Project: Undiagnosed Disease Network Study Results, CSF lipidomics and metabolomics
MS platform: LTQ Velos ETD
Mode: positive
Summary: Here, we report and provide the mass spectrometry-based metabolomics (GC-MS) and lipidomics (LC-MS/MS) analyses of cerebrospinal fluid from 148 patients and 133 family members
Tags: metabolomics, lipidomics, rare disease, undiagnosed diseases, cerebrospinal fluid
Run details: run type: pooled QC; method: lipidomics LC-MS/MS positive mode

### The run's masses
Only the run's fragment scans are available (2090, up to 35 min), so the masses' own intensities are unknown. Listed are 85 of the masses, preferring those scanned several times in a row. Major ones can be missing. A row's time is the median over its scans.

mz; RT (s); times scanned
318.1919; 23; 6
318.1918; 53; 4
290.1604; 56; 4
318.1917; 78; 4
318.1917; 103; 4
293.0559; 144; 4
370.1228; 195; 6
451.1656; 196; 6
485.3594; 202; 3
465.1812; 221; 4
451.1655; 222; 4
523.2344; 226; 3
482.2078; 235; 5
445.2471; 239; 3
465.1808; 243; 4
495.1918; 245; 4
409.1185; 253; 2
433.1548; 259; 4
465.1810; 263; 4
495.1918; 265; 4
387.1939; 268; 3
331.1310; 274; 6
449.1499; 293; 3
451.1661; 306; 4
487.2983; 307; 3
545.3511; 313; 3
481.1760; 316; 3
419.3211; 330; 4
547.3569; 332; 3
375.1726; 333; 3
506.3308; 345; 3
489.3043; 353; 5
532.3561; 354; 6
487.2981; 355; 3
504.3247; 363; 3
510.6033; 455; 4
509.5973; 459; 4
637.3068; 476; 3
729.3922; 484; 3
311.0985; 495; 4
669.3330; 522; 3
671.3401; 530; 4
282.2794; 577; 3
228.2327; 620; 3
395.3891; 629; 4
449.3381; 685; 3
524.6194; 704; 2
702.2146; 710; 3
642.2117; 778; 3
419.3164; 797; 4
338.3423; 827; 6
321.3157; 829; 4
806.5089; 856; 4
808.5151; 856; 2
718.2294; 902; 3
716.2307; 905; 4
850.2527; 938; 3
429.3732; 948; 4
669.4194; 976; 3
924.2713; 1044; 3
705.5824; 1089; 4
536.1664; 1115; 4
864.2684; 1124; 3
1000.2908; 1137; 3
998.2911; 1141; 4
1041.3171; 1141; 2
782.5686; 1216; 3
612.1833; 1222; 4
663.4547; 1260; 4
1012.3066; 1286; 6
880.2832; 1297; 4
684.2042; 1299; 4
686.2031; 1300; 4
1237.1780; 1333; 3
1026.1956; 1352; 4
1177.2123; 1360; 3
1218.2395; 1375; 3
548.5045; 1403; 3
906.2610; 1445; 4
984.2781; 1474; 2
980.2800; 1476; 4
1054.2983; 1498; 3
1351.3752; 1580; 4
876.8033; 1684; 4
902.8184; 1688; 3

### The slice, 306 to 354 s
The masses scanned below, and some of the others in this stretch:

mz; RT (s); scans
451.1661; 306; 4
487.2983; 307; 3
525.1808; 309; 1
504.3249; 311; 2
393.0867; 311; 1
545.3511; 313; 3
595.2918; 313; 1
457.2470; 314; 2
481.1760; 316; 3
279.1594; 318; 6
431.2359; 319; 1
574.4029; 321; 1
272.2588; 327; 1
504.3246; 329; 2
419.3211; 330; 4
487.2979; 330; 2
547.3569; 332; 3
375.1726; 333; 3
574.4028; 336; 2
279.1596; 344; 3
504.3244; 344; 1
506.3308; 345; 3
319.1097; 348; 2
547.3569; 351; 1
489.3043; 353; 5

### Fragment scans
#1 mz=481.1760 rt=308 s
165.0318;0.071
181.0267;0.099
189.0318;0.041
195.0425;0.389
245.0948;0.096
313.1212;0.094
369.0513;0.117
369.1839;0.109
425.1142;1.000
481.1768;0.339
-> Losses from the precursor: C4H8 to 425.1142. Tentative formulas, best first: C20H35O9P2+, score 0.48; C25H31NaO6P+, score 0.21.

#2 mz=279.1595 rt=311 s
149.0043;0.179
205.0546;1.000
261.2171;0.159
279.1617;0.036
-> Ion formula C16H23O4+; adduct and structure open. A better scan would help confirm this. Some main peaks are unassigned, so the spectrum may be mixed.

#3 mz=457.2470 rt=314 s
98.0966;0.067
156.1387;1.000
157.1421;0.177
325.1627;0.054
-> Small ions: 156.1387 C9H18NO+, 98.0966 C6H12N+.

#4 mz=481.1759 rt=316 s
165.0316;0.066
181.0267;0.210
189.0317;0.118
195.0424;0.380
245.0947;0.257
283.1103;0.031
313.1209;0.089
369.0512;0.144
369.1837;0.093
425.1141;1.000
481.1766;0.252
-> Losses from the precursor: C4H8 to 425.1141. Tentative formulas, best first: C20H35O9P2+, score 0.48; C25H31NaO6P+, score 0.23.

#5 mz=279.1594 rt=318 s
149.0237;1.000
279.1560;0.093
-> [M+H]+ of C16H22O4; a weak lead is Dibutyl phthalate, CCCCOC(=O)c1ccccc1C(=O)OCCCC or something close to it. Likely class: Benzene and substituted derivatives.
Peak assignments: m/z 149.0237 C8H5O3+

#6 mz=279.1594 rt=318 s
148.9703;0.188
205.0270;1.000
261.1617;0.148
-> Ion formula C16H23O4+; adduct and structure open. A better scan would help confirm this. Some main peaks are unassigned, so the spectrum may be mixed.

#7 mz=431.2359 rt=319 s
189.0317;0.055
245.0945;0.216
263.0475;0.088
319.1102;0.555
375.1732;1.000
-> Losses from the precursor: C4H8 to 375.1732. Tentative formulas, best first: C25H36O4P+, score 0.10.

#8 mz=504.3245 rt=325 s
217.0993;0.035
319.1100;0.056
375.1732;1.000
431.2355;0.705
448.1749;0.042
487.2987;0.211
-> Ion formula probably C29H47NO4P+.
Possible structures for C29H43O4P [M+NH4]+ (probability): CC(C)(C)c1cc2c(c(C(C)(C)C)c1)OP(=O)(O)Oc1c(cc(C(C)(C)C)cc1C(C)(C)C)C2 (0.47) | not listed (0.53)
Peak assignments: m/z 487.2987 C29H44O4P+ (loss of NH3) | m/z 431.2355 C25H36O4P+ (loss of C4H11N) | m/z 375.1732 C21H28O4P+ | m/z 319.1100 C17H20O4P+

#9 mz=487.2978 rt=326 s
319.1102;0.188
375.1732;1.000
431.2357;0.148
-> [M+H]+ of C29H43O4P; best candidate, uncertain: CC(C)(C)c1cc2c(c(C(C)(C)C)c1)OP(=O)(O)Oc1c(cc(C(C)(C)C)cc1C(C)(C)C)C2. Likely class: Organic phosphoric acids and derivatives.
Possible structures for C29H43O4P [M+H]+ (probability): CC(C)(C)c1cc2c(c(C(C)(C)C)c1)OP(=O)(O)Oc1c(cc(C(C)(C)C)cc1C(C)(C)C)C2 (0.54) | CC(C)(C)c1ccc2c(C(C)(C)C)c1Cc1c(C(C)(C)C)ccc(c1C(C)(C)C)OP(=O)(O)O2 (0.04) | COP1(=O)Oc2c(cc(C(C)(C)C)cc2C(C)(C)C)-c2cc(C(C)(C)C)cc(C(C)(C)C)c2O1 (0.04) | CC(C)(C)c1cc2c(c(C(C)(C)C)c1)Cc1c(cc(C(C)(C)C)cc1C(C)(C)C)OP(=O)(O)O2 (0.04) | not listed (0.34)
Peak assignments: m/z 431.2357 C25H36O4P+ (loss of C4H8) | m/z 375.1732 C21H28O4P+ | m/z 319.1102 C17H20O4P+

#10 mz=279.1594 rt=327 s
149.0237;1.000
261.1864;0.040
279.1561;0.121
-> [M+H]+ of C16H22O4; a weak lead is Dibutyl phthalate, CCCCOC(=O)c1ccccc1C(=O)OCCCC or something close to it. Likely class: Benzene and substituted derivatives.
Peak assignments: m/z 149.0237 C8H5O3+

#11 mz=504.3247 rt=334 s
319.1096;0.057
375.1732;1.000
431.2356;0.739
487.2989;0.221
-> Appears at about the same time as scan 9, and the two masses fit one molecule, C29H43O4P, as [M+H]+ there and [M+NH4]+ here. So this ion is probably C29H47NO4P+.
Possible structures for C29H43O4P [M+NH4]+ (probability): CC(C)(C)c1cc2c(c(C(C)(C)C)c1)OP(=O)(O)Oc1c(cc(C(C)(C)C)cc1C(C)(C)C)C2 (0.47) | not listed (0.53)
Peak assignments: m/z 487.2989 C29H44O4P+ (loss of NH3) | m/z 431.2356 C25H36O4P+ (loss of C4H11N) | m/z 375.1732 C21H28O4P+ | m/z 319.1096 C17H20O4P+

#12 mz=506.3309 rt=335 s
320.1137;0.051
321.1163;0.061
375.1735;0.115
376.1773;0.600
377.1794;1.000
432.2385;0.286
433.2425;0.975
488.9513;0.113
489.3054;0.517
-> Ion formula probably C29H47NO4P+. What was isolated is the M+2 isotope of that ion.

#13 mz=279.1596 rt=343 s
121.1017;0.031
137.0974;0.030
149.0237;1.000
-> [M+H]+ of C16H22O4; a weak lead is Dibutyl phthalate, CCCCOC(=O)c1ccccc1C(=O)OCCCC or something close to it. Likely class: Benzene and substituted derivatives.
Peak assignments: m/z 149.0237 C8H5O3+

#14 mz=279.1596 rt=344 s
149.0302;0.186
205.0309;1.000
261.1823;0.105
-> Ion formula C16H23O4+; adduct and structure open. A better scan would help confirm this. Some main peaks are unassigned, so the spectrum may be mixed.

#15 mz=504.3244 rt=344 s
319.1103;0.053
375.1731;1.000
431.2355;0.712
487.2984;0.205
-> Ion formula probably C29H47NO4P+.
Possible structures for C29H43O4P [M+NH4]+ (probability): CC(C)(C)c1cc2c(c(C(C)(C)C)c1)OP(=O)(O)Oc1c(cc(C(C)(C)C)cc1C(C)(C)C)C2 (0.47) | not listed (0.53)
Peak assignments: m/z 487.2984 C29H44O4P+ (loss of NH3) | m/z 431.2355 C25H36O4P+ (loss of C4H11N) | m/z 375.1731 C21H28O4P+ | m/z 319.1103 C17H20O4P+

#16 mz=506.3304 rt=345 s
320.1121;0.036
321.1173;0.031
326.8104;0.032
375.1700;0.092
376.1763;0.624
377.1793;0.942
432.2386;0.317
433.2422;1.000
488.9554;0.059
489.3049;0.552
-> Ion formula probably C29H47NO4P+. What was isolated is the M+2 isotope of that ion.

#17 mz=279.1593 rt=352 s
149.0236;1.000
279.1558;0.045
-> [M+H]+ of C16H22O4; a weak lead is Dibutyl phthalate, CCCCOC(=O)c1ccccc1C(=O)OCCCC or something close to it. Likely class: Benzene and substituted derivatives.
Peak assignments: m/z 149.0236 C8H5O3+

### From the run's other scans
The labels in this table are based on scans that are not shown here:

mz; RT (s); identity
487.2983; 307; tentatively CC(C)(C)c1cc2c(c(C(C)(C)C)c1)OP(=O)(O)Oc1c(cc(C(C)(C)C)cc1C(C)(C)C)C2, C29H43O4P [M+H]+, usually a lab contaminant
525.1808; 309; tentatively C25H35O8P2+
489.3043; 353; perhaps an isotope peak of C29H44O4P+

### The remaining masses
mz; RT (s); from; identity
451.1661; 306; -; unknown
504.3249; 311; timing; probably [M+NH4]+ of the molecule that gives 487.2983 (C29H43O4P), usually a lab contaminant
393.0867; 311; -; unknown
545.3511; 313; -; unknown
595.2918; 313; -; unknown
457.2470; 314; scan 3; unknown
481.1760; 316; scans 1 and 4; unknown
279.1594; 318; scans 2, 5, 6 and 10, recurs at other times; tentatively Dibutyl phthalate or an isomer, C16H22O4 [M+H]+, usually a lab contaminant (perhaps background, or a peak's tail)
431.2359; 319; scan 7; unknown
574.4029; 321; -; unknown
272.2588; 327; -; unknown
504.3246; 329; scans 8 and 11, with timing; probably [M+NH4]+ of the molecule that gives 487.2979 (C29H43O4P), usually a lab contaminant
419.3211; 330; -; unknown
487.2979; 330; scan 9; tentatively CC(C)(C)c1cc2c(c(C(C)(C)C)c1)OP(=O)(O)Oc1c(cc(C(C)(C)C)cc1C(C)(C)C)C2, C29H43O4P [M+H]+, usually a lab contaminant
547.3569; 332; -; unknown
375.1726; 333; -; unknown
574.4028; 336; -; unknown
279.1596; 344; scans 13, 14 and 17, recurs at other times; tentatively Dibutyl phthalate or an isomer, C16H22O4 [M+H]+, usually a lab contaminant (perhaps background, or a peak's tail)
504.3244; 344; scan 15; tentatively C29H47NO4P+
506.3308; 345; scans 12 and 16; perhaps an isotope peak of C29H47NO4P+
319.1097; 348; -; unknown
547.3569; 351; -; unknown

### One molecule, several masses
- At 307 s, 2 masses probably come from one molecule, tentatively CC(C)(C)c1cc2c(c(C(C)(C)C)c1)OP(=O)(O)Oc1c(cc(C(C)(C)C)cc1C(C)(C)C)C2 (C29H43O4P), usually a lab contaminant: 487.2983 [M+H]+ and 504.3249 [M+NH4]+.
- At 330 s, 2 masses probably come from one molecule, tentatively CC(C)(C)c1cc2c(c(C(C)(C)C)c1)OP(=O)(O)Oc1c(cc(C(C)(C)C)cc1C(C)(C)C)C2 (C29H43O4P), usually a lab contaminant: 487.2979 [M+H]+ and 504.3246 [M+NH4]+.